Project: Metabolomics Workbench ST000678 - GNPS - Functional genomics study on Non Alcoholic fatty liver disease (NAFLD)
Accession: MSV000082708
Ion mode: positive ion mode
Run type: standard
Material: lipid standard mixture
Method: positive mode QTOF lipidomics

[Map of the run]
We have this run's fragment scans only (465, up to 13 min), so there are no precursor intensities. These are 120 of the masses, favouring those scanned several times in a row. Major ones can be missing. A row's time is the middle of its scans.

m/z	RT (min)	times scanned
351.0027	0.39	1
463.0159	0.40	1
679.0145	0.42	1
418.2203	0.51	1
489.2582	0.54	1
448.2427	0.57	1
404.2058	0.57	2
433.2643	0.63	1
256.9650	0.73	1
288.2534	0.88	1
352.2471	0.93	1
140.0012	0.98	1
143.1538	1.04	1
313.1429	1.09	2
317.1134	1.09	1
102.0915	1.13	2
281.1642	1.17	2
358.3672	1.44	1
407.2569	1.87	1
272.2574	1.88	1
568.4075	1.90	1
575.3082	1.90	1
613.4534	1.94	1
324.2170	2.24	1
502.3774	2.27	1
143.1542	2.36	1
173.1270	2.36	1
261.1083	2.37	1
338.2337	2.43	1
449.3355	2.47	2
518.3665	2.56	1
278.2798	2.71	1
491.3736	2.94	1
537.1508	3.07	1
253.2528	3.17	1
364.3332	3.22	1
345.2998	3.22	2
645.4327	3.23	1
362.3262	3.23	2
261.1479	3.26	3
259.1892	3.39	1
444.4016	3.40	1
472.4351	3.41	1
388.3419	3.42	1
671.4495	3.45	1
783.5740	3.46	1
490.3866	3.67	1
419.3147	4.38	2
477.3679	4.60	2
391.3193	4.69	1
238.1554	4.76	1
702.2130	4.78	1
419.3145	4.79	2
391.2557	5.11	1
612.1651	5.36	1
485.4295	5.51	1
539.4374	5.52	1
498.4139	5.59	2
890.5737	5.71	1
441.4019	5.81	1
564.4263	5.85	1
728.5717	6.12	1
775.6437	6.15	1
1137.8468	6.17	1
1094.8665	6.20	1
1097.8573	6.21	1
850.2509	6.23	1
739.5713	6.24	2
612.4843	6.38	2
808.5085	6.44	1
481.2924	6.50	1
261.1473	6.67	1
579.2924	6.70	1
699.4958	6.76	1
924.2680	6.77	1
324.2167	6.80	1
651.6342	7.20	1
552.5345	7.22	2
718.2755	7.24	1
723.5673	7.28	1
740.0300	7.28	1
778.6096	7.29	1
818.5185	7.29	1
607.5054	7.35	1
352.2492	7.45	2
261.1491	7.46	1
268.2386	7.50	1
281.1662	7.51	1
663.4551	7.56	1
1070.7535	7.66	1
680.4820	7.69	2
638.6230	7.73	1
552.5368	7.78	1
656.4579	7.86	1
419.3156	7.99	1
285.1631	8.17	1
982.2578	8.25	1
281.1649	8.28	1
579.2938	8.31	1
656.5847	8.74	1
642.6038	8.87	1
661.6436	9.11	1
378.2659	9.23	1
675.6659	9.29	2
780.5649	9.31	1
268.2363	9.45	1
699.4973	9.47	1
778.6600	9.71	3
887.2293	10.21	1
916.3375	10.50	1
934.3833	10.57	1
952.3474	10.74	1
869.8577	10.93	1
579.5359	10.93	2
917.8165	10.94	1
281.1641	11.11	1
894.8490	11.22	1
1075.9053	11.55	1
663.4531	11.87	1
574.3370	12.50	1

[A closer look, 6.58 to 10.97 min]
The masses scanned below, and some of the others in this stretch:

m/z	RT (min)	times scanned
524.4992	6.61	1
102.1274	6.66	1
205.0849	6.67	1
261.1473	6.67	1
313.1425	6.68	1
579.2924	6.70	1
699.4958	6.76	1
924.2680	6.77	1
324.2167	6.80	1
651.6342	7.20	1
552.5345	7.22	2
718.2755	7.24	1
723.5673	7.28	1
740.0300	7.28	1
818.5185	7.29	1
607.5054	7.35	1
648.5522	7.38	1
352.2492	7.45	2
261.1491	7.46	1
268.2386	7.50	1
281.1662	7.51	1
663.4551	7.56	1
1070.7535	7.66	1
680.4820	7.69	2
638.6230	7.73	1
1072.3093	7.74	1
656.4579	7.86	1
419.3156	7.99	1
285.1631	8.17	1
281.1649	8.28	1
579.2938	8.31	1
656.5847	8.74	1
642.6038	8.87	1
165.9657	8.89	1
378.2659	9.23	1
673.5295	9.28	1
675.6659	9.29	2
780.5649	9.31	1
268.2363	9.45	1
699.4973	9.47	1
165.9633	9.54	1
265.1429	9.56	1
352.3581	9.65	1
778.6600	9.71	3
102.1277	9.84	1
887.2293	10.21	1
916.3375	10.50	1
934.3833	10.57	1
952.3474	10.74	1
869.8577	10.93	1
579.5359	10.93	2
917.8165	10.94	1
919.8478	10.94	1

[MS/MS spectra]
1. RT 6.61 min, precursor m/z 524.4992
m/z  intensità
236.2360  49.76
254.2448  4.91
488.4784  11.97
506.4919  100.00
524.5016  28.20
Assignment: Likely the lipid Cer 33:1;O2 (C33H65NO3, [M+H]+). (p = 0.80).
Assigned peaks:
  524.5016: precursor
  506.4919: C33H64NO2+
  488.4784: C33H62NO+
  236.2360: C16H30N+

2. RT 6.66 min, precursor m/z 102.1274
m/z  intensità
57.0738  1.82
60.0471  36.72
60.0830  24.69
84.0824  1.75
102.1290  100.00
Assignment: Tentative composition C6H16N+.

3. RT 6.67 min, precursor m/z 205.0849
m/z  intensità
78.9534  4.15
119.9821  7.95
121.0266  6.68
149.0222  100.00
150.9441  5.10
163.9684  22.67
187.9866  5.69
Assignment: Tentatively Monobutyl phthalate, CCCCOC(=O)c1ccccc1C(=O)O or a related isomer (C12H14O4, [M+H-H2O]+). (p = 0.53). Likely class: Benzene and substituted derivatives.
Chance of each structure for C12H14O4 [M+H-H2O]+:
  20% Monobutyl phthalate, CCCCOC(=O)c1ccccc1C(=O)O
  80% something else
Assigned peaks:
  149.0222: C8H5O3+

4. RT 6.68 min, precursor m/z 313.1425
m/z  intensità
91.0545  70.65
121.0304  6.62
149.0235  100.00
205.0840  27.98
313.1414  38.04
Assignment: [M+H]+ of C19H20O4; probably Benzyl butyl phthalate, CCCCOC(=O)c1ccccc1C(=O)OCc1ccccc1 or a near isomer. (p = 0.81). Likely class: Benzene and substituted derivatives.
Chance of each structure for C19H20O4 [M+H]+:
  45% Benzyl butyl phthalate, CCCCOC(=O)c1ccccc1C(=O)OCc1ccccc1
  55% something else
Assigned peaks:
  313.1414: precursor
  205.0840: C12H13O3+
  149.0235: C8H5O3+
  91.0545: C7H7+

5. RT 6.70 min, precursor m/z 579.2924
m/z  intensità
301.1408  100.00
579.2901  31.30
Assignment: Tentative composition C32H44NaO8+. (p = 0.72)

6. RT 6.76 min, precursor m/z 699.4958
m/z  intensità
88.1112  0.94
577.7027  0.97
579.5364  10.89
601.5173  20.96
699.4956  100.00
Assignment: Likely the lipid PA 34:0 (C37H73O8P, [M+Na]+). (p = 0.72).
Assigned peaks:
  699.4956: precursor
  601.5173: C37H70NaO4+
  579.5364: C35H72NaO4+

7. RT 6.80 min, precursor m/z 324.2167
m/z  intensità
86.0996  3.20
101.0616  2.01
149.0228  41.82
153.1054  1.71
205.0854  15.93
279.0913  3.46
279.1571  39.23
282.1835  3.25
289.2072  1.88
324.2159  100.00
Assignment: Composition C18H30NO4+; not identified further. This scan alone may not settle the call. (p = 0.95).
Assigned peaks:
  324.2159: precursor
  279.1571: C16H23O4+
  149.0228: C8H5O3+

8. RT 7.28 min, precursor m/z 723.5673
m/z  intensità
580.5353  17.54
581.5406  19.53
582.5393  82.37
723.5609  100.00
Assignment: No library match. Candidate ion formulas, none certain: C43H80O6P+ 0.27.

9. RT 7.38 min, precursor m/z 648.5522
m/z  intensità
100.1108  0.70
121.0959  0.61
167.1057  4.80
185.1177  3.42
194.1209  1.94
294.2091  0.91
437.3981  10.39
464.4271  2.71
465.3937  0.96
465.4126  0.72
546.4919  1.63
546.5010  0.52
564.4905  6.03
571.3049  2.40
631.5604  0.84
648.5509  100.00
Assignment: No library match. Formula: undetermined. Small ions: 121.0959 C4H13N2O2+, 100.1108 C6H14N+.

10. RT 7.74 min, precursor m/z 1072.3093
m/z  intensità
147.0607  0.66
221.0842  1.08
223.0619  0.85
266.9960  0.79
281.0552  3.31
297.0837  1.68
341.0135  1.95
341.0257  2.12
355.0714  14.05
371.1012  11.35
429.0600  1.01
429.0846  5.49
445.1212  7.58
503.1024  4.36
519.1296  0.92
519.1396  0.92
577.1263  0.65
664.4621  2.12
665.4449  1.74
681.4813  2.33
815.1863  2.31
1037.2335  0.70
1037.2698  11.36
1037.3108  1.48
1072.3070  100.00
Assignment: Likely siloxane background ion. (p = 0.95)

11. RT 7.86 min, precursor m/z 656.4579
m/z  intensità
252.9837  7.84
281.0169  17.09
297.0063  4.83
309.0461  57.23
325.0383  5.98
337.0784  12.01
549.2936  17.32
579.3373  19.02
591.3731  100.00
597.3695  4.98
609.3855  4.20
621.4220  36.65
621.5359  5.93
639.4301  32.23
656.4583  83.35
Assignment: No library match. Formula: undetermined. Neutral losses: NH3 to 639.4301, H2O + NH3 to 621.4220.

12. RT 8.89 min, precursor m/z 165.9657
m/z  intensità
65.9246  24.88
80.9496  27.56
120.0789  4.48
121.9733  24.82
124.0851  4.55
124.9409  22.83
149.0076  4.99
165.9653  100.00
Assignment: Likely inorganic or metal-containing ion. (p = 0.80)

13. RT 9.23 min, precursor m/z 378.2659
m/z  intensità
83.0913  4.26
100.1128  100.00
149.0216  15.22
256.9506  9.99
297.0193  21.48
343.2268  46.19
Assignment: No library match. Candidate ion formulas, none certain: C22H36NO4+ 0.11. Neutral losses: H2O + NH3 to 343.2268. Small ions: 100.1128 C6H14N+.

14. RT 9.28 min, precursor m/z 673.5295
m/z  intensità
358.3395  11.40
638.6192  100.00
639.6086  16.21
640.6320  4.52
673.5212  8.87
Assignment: Likely inorganic or metal-containing ion. (p = 0.80)

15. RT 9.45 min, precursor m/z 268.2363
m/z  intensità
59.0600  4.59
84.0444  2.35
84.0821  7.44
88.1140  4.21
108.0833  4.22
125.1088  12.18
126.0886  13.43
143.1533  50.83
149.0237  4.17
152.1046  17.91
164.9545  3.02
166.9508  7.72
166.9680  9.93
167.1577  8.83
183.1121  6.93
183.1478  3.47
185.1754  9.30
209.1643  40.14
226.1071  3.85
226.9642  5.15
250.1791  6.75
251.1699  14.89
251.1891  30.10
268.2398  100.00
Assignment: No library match. Formula: undetermined. Neutral losses: C3H9N to 209.1643. Small ions: 143.1533 C8H19N2+, 59.0600 C2H7N2+.

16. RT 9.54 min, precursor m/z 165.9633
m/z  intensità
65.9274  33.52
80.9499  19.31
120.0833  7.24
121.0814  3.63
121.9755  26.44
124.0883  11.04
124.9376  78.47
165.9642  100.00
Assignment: Likely inorganic or metal-containing ion. (p = 0.80)

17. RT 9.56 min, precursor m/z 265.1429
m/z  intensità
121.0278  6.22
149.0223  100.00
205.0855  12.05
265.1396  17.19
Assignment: Tentatively CCCCOC(=O)c1ccccc1C(=O)OCCC or a related isomer (C15H20O4, [M+H]+). (p = 0.51).
Chance of each structure for C15H20O4 [M+H]+:
  26% CCCCOC(=O)c1ccccc1C(=O)OCCC
  74% something else
Assigned peaks:
  205.0855: C12H13O3+
  149.0223: C8H5O3+
  121.0278: C7H5O2+

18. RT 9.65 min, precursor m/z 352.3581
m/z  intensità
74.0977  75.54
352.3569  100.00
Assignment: Tentative composition C23H46NO+. (p = 0.66).
Assigned peaks:
  352.3569: precursor
  74.0977: C4H12N+

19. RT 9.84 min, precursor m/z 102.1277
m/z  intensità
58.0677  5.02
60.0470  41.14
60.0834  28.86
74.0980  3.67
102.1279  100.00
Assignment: Tentative composition C6H16N+.

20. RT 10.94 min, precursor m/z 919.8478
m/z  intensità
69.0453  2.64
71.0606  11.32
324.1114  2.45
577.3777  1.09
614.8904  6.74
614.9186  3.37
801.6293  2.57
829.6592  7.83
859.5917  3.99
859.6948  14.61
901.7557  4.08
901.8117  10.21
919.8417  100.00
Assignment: Composition C58H112NO6+; not identified further. The selected precursor is its M+1 isotope peak.

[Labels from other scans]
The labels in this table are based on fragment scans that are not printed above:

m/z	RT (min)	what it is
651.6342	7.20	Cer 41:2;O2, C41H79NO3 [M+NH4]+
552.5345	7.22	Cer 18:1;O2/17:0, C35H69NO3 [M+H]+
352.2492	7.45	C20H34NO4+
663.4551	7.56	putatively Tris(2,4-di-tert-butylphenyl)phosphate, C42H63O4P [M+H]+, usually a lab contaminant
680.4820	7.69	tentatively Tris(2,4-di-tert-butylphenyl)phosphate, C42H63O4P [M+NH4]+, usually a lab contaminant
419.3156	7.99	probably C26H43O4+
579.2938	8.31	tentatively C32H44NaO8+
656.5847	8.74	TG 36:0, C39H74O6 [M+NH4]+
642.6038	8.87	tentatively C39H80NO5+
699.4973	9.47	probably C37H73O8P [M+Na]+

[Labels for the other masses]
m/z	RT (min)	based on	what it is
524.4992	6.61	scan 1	likely Cer 33:1;O2, C33H65NO3 [M+H]+
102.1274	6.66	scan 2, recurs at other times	tentatively C6H16N+ (perhaps background, or a peak's tail)
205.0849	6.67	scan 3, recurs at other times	tentatively Monobutyl phthalate or an isomer, C12H14O4 [M+H-H2O]+, usually a lab contaminant (perhaps background, or a peak's tail)
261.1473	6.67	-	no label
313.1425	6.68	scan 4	likely Benzyl butyl phthalate or an isomer, C19H20O4 [M+H]+, usually a lab contaminant
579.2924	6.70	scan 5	tentatively C32H44NaO8+
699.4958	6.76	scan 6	likely PA 34:0, C37H73O8P [M+Na]+
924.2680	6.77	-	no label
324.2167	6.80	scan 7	probably C18H30NO4+
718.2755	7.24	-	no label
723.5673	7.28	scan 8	no label
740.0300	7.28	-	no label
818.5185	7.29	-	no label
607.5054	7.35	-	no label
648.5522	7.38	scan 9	no label
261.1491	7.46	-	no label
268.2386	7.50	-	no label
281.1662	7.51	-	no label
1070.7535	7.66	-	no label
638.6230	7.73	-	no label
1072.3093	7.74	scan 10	probably a siloxane background ion
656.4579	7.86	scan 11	no label
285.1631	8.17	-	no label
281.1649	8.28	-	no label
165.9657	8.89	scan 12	probably an inorganic or metal-containing ion
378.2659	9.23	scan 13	no label
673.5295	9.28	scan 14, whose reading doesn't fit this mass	no label
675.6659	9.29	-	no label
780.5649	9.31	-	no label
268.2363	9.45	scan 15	no label
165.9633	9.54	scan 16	probably an inorganic or metal-containing ion
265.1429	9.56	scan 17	tentatively CCCCOC(=O)c1ccccc1C(=O)OCCC or an isomer, C15H20O4 [M+H]+, usually a lab contaminant
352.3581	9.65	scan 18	tentatively C23H46NO+
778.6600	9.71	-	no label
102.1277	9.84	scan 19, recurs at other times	tentatively C6H16N+ (perhaps background, or a peak's tail)
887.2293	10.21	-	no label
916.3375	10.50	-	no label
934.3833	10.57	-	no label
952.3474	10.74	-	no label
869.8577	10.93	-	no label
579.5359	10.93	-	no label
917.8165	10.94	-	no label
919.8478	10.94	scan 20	perhaps an isotope peak of C58H112NO6+